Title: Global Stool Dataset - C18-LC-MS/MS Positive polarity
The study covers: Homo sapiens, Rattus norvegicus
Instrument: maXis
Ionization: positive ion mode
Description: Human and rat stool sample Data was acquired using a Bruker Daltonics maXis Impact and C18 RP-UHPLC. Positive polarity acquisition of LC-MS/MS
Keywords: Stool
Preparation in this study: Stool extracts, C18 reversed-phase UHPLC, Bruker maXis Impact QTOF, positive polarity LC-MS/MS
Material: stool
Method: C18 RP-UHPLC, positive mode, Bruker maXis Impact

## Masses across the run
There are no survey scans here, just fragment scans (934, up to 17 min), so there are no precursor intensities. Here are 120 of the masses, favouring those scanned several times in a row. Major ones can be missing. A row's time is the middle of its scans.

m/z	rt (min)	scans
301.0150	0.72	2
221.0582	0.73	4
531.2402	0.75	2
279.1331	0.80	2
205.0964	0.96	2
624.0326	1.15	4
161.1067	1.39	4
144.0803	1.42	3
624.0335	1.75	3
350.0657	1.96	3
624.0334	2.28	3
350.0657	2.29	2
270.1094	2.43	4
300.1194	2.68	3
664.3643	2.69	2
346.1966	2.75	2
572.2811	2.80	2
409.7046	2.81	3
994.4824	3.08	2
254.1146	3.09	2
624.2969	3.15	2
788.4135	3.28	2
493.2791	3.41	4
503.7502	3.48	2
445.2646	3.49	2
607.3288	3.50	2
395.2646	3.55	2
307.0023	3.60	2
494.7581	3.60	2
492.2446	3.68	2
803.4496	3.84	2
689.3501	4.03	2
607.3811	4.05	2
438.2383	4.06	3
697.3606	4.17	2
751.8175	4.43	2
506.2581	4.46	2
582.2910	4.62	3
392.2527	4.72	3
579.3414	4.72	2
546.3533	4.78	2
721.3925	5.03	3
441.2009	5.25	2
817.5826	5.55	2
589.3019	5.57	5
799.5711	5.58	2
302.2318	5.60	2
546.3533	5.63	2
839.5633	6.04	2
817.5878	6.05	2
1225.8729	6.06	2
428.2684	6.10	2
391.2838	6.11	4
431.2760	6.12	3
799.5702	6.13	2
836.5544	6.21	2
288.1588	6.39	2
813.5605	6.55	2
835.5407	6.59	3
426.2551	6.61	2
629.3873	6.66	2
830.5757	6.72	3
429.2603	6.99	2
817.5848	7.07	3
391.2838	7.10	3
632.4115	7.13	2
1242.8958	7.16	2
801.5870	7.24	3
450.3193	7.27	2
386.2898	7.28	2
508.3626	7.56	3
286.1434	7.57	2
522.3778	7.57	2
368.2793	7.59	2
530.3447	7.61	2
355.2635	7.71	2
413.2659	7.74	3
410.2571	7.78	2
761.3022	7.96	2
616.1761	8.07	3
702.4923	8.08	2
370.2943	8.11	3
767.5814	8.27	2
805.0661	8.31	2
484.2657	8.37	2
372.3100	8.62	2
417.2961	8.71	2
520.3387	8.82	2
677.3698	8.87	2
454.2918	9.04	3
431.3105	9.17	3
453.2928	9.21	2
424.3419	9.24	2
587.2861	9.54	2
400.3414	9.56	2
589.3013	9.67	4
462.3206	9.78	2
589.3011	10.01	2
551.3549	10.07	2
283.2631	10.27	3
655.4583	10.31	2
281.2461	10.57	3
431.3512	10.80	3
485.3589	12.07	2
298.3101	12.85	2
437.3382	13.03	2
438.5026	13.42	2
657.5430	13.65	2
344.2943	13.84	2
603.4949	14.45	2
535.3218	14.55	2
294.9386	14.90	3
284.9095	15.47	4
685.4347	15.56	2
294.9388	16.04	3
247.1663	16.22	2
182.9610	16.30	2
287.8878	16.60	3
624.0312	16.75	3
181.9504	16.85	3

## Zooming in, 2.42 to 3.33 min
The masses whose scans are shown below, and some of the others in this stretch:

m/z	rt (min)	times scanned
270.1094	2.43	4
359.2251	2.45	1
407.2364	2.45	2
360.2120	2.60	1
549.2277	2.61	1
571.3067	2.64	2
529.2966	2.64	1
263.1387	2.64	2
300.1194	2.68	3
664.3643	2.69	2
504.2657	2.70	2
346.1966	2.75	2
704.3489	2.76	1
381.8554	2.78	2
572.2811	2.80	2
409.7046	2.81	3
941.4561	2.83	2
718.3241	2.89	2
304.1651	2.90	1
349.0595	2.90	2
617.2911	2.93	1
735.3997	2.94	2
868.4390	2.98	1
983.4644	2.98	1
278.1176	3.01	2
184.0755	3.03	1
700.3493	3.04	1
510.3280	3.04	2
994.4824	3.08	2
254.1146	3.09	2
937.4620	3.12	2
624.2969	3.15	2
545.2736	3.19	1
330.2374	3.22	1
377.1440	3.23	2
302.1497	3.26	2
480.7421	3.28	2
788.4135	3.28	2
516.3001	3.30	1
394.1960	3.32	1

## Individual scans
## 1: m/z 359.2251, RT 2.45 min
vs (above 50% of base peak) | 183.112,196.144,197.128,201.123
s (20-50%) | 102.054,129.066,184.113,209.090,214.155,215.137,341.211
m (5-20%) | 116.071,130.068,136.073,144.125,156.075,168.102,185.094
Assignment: By mass alone: 116.071 C5H10NO2+, 102.054 C4H8NO2+. Formula: undetermined. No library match.

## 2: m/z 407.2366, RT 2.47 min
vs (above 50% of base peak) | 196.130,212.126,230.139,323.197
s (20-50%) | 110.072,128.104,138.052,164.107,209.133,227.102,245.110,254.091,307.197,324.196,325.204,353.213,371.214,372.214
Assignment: Mass differences fit 2 H2O to 371.214. By mass alone: 164.107 C10H14NO+. Formula: undetermined. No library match.

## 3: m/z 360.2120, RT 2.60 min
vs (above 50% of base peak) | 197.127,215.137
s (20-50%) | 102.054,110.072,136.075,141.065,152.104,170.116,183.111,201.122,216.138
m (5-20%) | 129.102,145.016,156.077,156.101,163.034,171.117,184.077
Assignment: Likely formula C16H29N3O6 ([M+H]+, ion C16H30N3O6+). A better scan would help confirm this. Confidence 0.74.
Peak assignments: 102.054: C4H8NO2+; 129.102: C6H13N2O+; 136.075: C8H10NO+; 141.065: C6H9N2O2+; 156.101: C8H14NO2+; 163.034: C4H7N2O5+; 170.116: C9H16NO2+; 183.111: C9H15N2O2+; 197.127: C10H17N2O2+; 201.122: C9H17N2O3+; 215.137: C10H19N2O3+

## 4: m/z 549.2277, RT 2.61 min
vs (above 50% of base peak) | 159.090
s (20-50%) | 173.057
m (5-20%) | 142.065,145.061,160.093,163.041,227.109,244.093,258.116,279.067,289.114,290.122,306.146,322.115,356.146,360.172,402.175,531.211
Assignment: By mass alone: 142.065 C10H8N+. Formula: undetermined. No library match.

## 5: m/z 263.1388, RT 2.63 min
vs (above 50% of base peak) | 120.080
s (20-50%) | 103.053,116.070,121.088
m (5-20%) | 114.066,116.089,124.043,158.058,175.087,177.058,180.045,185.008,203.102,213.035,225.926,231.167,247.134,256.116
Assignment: Likely formula C14H18N2O3 ([M+H]+, ion C14H19N2O3+). Confidence 0.79. Class: Carboxylic acids and derivatives.
Peak assignments: 103.053: C8H7+; 116.070: C5H10NO2+; 120.080: C8H10N+; 121.088: C8H11N+•; 158.058: C10H8NO+; 175.087: C10H11N2O+ (C4H8O2 lost); 177.058: C13H7N+•

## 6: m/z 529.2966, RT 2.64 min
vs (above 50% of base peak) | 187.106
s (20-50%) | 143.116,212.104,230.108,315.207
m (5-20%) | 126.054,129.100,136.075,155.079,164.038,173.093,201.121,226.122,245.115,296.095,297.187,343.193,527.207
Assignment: Formula: undetermined. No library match.

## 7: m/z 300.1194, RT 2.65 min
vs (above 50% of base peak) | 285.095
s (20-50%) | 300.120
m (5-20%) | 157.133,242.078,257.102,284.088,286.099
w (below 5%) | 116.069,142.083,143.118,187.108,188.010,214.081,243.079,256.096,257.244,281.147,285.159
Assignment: Tentative composition C15H19NNaO4+. This ion alone may not settle the call. Confidence 0.57.
Peak assignments: 187.108: C11H16NaO+; 242.078: C12H13NNaO3+ (C3H6O lost); 284.088: C14H15NNaO4+ (CH4 lost); 285.095: C14H16NNaO4+•; 300.120: C15H19NNaO4+ (precursor)

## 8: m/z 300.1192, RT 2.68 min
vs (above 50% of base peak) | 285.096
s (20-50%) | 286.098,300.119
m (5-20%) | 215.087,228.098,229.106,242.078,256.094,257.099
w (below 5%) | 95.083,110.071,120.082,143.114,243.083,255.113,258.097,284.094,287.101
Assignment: Formula candidates: C12H18N3O6+, score 0.12. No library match.

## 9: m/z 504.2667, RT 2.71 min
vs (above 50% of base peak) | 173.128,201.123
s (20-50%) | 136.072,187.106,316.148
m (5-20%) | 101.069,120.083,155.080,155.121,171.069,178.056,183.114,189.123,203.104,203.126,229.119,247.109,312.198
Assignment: Tentative composition C21H38N5O9+. Confidence 0.70.
Peak assignments: 155.080: C7H11N2O2+; 173.128: C8H17N2O2+; 189.123: C8H17N2O3+; 201.123: C9H17N2O3+; 203.104: C11H13N3O+•; 229.119: C13H15N3O+•; 247.109: C16H13N3+•; 316.148: C13H22N3O6+

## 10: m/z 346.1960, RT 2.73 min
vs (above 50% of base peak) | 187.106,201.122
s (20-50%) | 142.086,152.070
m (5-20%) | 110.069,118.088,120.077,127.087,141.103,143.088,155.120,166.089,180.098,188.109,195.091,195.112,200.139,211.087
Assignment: Likely formula C15H27N3O6 ([M+H]+, ion C15H28N3O6+). A better scan would help confirm this. Confidence 0.91.
Peak assignments: 127.087: C6H11N2O+; 142.086: C7H12NO2+; 152.070: C8H10NO2+; 187.106: C8H15N2O3+; 195.112: C10H15N2O2+; 200.139: C9H18N3O2+; 201.122: C9H17N2O3+

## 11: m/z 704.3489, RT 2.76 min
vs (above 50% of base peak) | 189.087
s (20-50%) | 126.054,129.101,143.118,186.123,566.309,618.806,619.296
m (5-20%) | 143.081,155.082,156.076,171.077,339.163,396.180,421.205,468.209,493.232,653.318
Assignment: Formula: undetermined. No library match.

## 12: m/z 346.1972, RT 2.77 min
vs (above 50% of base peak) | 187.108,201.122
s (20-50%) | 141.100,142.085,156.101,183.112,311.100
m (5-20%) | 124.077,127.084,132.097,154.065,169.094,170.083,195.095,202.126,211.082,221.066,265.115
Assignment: Tentative composition C15H28N3O6+. Confidence 0.55.
Candidates for C15H27N3O6 [M+H]+, with the chance of each: Leu-Asp-Val, CC(C)CC(N)C(=O)NC(CC(=O)O)C(=O)NC(C(=O)O)C(C)C: 0.21; Asp-Leu-Val, CC(C)CC(NC(=O)C(N)CC(=O)O)C(=O)NC(C(=O)O)C(C)C: 0.04; Asp-Ile-Val, CCC(C)C(NC(=O)C(N)CC(=O)O)C(=O)NC(C(=O)O)C(C)C: 0.04; Val-Asp-Ile, CCC(C)C(NC(=O)C(CC(=O)O)NC(=O)C(N)C(C)C)C(=O)O: 0.03; other: 0.68
Peak assignments: 142.085: C7H12NO2+; 154.065: C11H8N+; 156.101: C8H14NO2+; 170.083: C11H10N2+•; 183.112: C9H15N2O2+; 187.108: C8H15N2O3+; 201.122: C9H17N2O3+; 211.082: C10H13NO4+•

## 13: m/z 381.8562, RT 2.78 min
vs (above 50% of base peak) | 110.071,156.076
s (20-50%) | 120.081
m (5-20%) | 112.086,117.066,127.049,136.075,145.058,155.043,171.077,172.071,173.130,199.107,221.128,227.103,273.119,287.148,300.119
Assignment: By mass alone: 127.049 C5H7N2O2+, 120.081 C8H10N+. Possible markers: 120.081 (phenylalanine immonium). Formula: undetermined. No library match.

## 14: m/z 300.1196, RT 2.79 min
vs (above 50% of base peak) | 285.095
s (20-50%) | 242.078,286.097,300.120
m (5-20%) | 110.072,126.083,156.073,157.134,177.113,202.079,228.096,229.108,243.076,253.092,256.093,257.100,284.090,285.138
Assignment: Formula: undetermined. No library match.

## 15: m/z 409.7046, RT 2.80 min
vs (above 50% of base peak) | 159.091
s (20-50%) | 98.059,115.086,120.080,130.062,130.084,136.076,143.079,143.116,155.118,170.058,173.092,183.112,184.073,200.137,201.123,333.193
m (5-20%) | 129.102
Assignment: By mass alone: 159.091 C10H11N2+, 155.118 C8H15N2O+, 136.076 C8H10NO+, 129.102 C6H13N2O+, 120.080 C8H10N+, 115.086 C5H11N2O+. Possible markers: 159.091 (tryptophan immonium), 136.076 (tyrosine immonium), 120.080 (phenylalanine immonium). Formula: undetermined. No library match.

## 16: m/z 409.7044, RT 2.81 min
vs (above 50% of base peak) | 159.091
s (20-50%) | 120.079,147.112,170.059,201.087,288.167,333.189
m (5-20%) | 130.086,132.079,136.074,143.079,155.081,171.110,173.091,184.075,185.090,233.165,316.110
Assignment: By mass alone: 130.086 C6H12NO2+. Formula: undetermined. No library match.

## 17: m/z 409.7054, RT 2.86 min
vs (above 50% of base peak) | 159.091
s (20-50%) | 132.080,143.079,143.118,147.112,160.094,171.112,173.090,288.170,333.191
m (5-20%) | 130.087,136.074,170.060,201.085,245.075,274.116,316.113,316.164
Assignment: By mass alone: 147.112 C6H15N2O2+, 143.118 C7H15N2O+, 132.080 C9H10N+. Formula: undetermined. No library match.

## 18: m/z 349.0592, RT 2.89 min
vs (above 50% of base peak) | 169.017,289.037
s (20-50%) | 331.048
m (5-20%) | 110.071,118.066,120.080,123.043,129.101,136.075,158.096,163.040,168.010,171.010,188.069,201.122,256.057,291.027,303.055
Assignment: Tentative composition C14H13N4O5S+. Confidence 0.52.
Peak assignments: 110.071: C5H8N3+; 120.080: C8H10N+; 123.043: C7H7O2+; 136.075: C8H10NO+; 158.096: C11H12N+; 168.010: C7H6NO2S+; 169.017: C5H5N4OS+; 171.010: C7H7O3S+; 188.069: C11H10NO2+; 256.057: C12H8N4O3+•; 289.037: C12H9N4O3S+ (C2H4O2 lost); 303.055: C13H11N4O3S+ (CH2O2 lost); 331.048: C14H11N4O4S+ (H2O lost)

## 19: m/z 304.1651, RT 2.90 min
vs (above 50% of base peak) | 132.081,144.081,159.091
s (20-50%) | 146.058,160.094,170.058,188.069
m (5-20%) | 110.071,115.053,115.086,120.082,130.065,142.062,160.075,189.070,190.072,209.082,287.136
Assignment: Tentatively tryptophylvaline, CC(C)C(NC(=O)C(N)Cc1c[nH]c2ccccc12)C(=O)O or a related isomer (C16H21N3O3, [M+H]+). Confidence 0.68. Class: Carboxylic acids and derivatives.
Peak assignments: 110.071: C5H8N3+; 115.053: C9H7+; 115.086: C5H11N2O+; 130.065: C9H8N+; 132.081: C9H10N+; 144.081: C10H10N+; 146.058: C9H8NO+; 159.091: C10H11N2+; 160.075: C10H10NO+; 170.058: C11H8NO+; 188.069: C11H10NO2+; 209.082: C14H11NO+•; 287.136: C16H19N2O3+ (NH3 lost)

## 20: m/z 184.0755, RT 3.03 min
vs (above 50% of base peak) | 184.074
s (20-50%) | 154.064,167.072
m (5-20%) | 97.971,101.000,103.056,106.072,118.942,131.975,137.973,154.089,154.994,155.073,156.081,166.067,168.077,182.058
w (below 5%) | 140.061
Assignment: Likely formula C12H9NO ([M+H]+, ion C12H10NO+).

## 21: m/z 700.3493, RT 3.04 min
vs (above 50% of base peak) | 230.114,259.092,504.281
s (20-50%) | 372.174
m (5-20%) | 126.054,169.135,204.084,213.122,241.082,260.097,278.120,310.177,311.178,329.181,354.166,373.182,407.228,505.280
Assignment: Tentatively CCC(C)C(NC(=O)C(CCC(=O)O)NC(=O)C(N)CCC(=O)O)C(=O)NC(C(=O)N1CCCC1C(=O)NC(CC(N)=O)C(=O)O)C(C)C or a related isomer (C30H49N7O12, [M+H]+). Confidence 0.50.
Candidates for C30H49N7O12 [M+H]+, with the chance of each: CCC(C)C(NC(=O)C(CCC(=O)O)NC(=O)C(N)CCC(=O)O)C(=O)NC(C(=O)N1CCCC1C(=O)NC(CC(N)=O)C(=O)O)C(C)C: 0.40; other: 0.60
Peak assignments: 126.054: C6H8NO2+; 213.122: C10H17N2O3+; 278.120: C7H16N7O5+

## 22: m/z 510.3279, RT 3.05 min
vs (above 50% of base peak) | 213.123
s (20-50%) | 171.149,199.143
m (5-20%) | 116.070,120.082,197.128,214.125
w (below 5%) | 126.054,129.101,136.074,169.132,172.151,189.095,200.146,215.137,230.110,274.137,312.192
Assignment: [M+H]+ of C25H43N5O6; probably CC(C)C(N)C(=O)NC(C(=O)NC(C(=O)N1CCCC1C(=O)N1CCCC1C(=O)O)C(C)C)C(C)C or a near isomer. Confidence 0.75. Class: Polypeptides.
Peak assignments: 116.070: C5H10NO2+; 171.149: C9H19N2O+; 197.128: C10H17N2O2+; 199.143: C10H19N2O2+; 213.123: C10H17N2O3+; 215.137: C10H19N2O3+

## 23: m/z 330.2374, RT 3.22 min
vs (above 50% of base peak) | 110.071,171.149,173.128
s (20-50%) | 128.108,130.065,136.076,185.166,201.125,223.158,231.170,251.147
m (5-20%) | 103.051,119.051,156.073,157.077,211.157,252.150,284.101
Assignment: Tentative composition C16H32N3O4+. A better scan would help confirm this. Confidence 0.74.
Candidates for C16H31N3O4 [M+H]+, with the chance of each: Val-Val-Ile, CCC(C)C(NC(=O)C(NC(=O)C(N)C(C)C)C(C)C)C(=O)O: 0.24; COC(=O)C(NC(=O)C(NC(=O)C(N)C(C)C)C(C)C)C(C)C: 0.03; other: 0.73
Peak assignments: 110.071: C5H8N3+; 130.065: C9H8N+; 136.076: C8H10NO+; 171.149: C9H19N2O+; 173.128: C8H17N2O2+; 201.125: C14H17O+; 231.170: C11H23N2O3+ (C5H9NO lost)

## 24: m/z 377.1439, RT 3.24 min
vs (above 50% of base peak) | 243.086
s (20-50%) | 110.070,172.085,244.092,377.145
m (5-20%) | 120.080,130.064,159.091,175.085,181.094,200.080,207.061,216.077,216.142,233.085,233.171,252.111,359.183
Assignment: Likely Riboflavin, Cc1cc2nc3c(=O)[nH]c(=O)nc-3n(CC(O)C(O)C(O)CO)c2cc1C (C17H20N4O6, [M+H]+). Confidence 0.70. Class: Pteridines and derivatives.
Candidates for C17H20N4O6 [M+H]+, with the chance of each: Riboflavin, Cc1cc2nc3c(=O)[nH]c(=O)nc-3n(CC(O)C(O)C(O)CO)c2cc1C: 0.70; Cc1cc2nc(-c3nnco3)c(=O)n(CC(O)C(O)C(O)CO)c2cc1C: 0.06; Cc1cc2nc3[nH]c(=O)n(CC(O)C(O)C(O)CO)c(=O)c3nc2cc1C: 0.05; Cc1cccc2c1nc1c(=O)n(C)c(=O)nc-1n2CC(O)C(O)C(O)CO: 0.04; other: 0.15
Peak assignments: 110.070: C5H8N3+; 120.080: C8H10N+; 130.064: C9H8N+; 159.091: C10H11N2+; 172.085: C10H10N3+; 175.085: C10H11N2O+; 200.080: C11H10N3O+; 207.061: C6H11N2O6+; 252.111: C15H14N3O+; 377.145: C17H21N4O6+ (precursor)

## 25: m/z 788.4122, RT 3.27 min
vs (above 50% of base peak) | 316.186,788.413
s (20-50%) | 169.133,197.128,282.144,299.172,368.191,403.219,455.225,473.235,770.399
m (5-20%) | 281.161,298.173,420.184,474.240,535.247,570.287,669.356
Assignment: Tentative composition C33H58N9O13+. Confidence 0.68.
Peak assignments: 169.133: C9H17N2O+; 197.128: C10H17N2O2+; 669.356: C29H49N8O10+; 770.399: C33H56N9O12+ (H2O lost); 788.413: C33H58N9O13+ (precursor)

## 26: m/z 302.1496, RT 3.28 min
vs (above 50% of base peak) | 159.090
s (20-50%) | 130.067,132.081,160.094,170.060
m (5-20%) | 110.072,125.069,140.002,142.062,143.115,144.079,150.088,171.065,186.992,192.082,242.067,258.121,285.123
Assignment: [M+H]+ of C16H19N3O3; probably trp-pro, NC(Cc1c[nH]c2ccccc12)C(=O)N1CCCC1C(=O)O or a near isomer. Confidence 0.76. Class: Carboxylic acids and derivatives.
Peak assignments: 132.081: C9H10N+; 144.079: C10H10N+; 150.088: C4H12N3O3+; 159.090: C10H11N2+; 170.060: C11H8NO+; 258.121: C14H16N3O2+ (C2H4O lost); 285.123: C16H17N2O3+ (NH3 lost)

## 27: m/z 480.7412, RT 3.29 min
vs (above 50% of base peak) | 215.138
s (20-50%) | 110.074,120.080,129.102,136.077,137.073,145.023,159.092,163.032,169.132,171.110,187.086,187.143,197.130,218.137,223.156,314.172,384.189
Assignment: By mass alone: 129.102 C6H13N2O+, 120.080 C8H10N+. Possible markers: 120.080 (phenylalanine immonium). Formula: undetermined. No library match.

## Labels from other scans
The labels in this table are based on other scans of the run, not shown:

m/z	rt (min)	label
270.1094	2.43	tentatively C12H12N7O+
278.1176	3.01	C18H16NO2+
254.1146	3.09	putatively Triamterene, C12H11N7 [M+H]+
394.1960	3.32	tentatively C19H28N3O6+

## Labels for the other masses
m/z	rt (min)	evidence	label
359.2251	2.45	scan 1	unlabelled
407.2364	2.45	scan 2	unlabelled
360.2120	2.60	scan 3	probably C16H29N3O6 [M+H]+
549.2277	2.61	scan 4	unlabelled
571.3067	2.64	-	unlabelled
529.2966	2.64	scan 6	unlabelled
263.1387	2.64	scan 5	probably C14H18N2O3 [M+H]+
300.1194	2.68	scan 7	tentatively C15H19NNaO4+
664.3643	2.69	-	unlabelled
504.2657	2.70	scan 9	tentatively C21H38N5O9+
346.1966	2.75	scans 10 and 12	probably C15H27N3O6 [M+H]+
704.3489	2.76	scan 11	unlabelled
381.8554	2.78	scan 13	unlabelled
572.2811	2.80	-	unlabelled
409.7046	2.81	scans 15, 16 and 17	unlabelled
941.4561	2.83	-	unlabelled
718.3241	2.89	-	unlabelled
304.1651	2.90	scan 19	tentatively tryptophylvaline or an isomer, C16H21N3O3 [M+H]+
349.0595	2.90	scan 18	tentatively C14H13N4O5S+
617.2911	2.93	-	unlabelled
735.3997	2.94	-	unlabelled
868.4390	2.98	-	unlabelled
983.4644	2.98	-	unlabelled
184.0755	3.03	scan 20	probably C12H9NO [M+H]+
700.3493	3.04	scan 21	tentatively CCC(C)C(NC(=O)C(CCC(=O)O)NC(=O)C(N)CCC(=O)O)C(=O)NC(C(=O)N1CCCC1C(=O)NC(CC(N)=O)C(=O)O)C(C)C or an isomer, C30H49N7O12 [M+H]+
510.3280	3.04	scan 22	likely CC(C)C(N)C(=O)NC(C(=O)NC(C(=O)N1CCCC1C(=O)N1CCCC1C(=O)O)C(C)C)C(C)C or an isomer, C25H43N5O6 [M+H]+
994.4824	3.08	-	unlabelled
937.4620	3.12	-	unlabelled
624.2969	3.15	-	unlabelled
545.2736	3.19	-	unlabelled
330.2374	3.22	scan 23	tentatively C16H32N3O4+
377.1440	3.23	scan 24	likely Riboflavin, C17H20N4O6 [M+H]+
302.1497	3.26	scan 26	likely trp-pro or an isomer, C16H19N3O3 [M+H]+
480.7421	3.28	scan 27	unlabelled
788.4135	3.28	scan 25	tentatively C33H58N9O13+
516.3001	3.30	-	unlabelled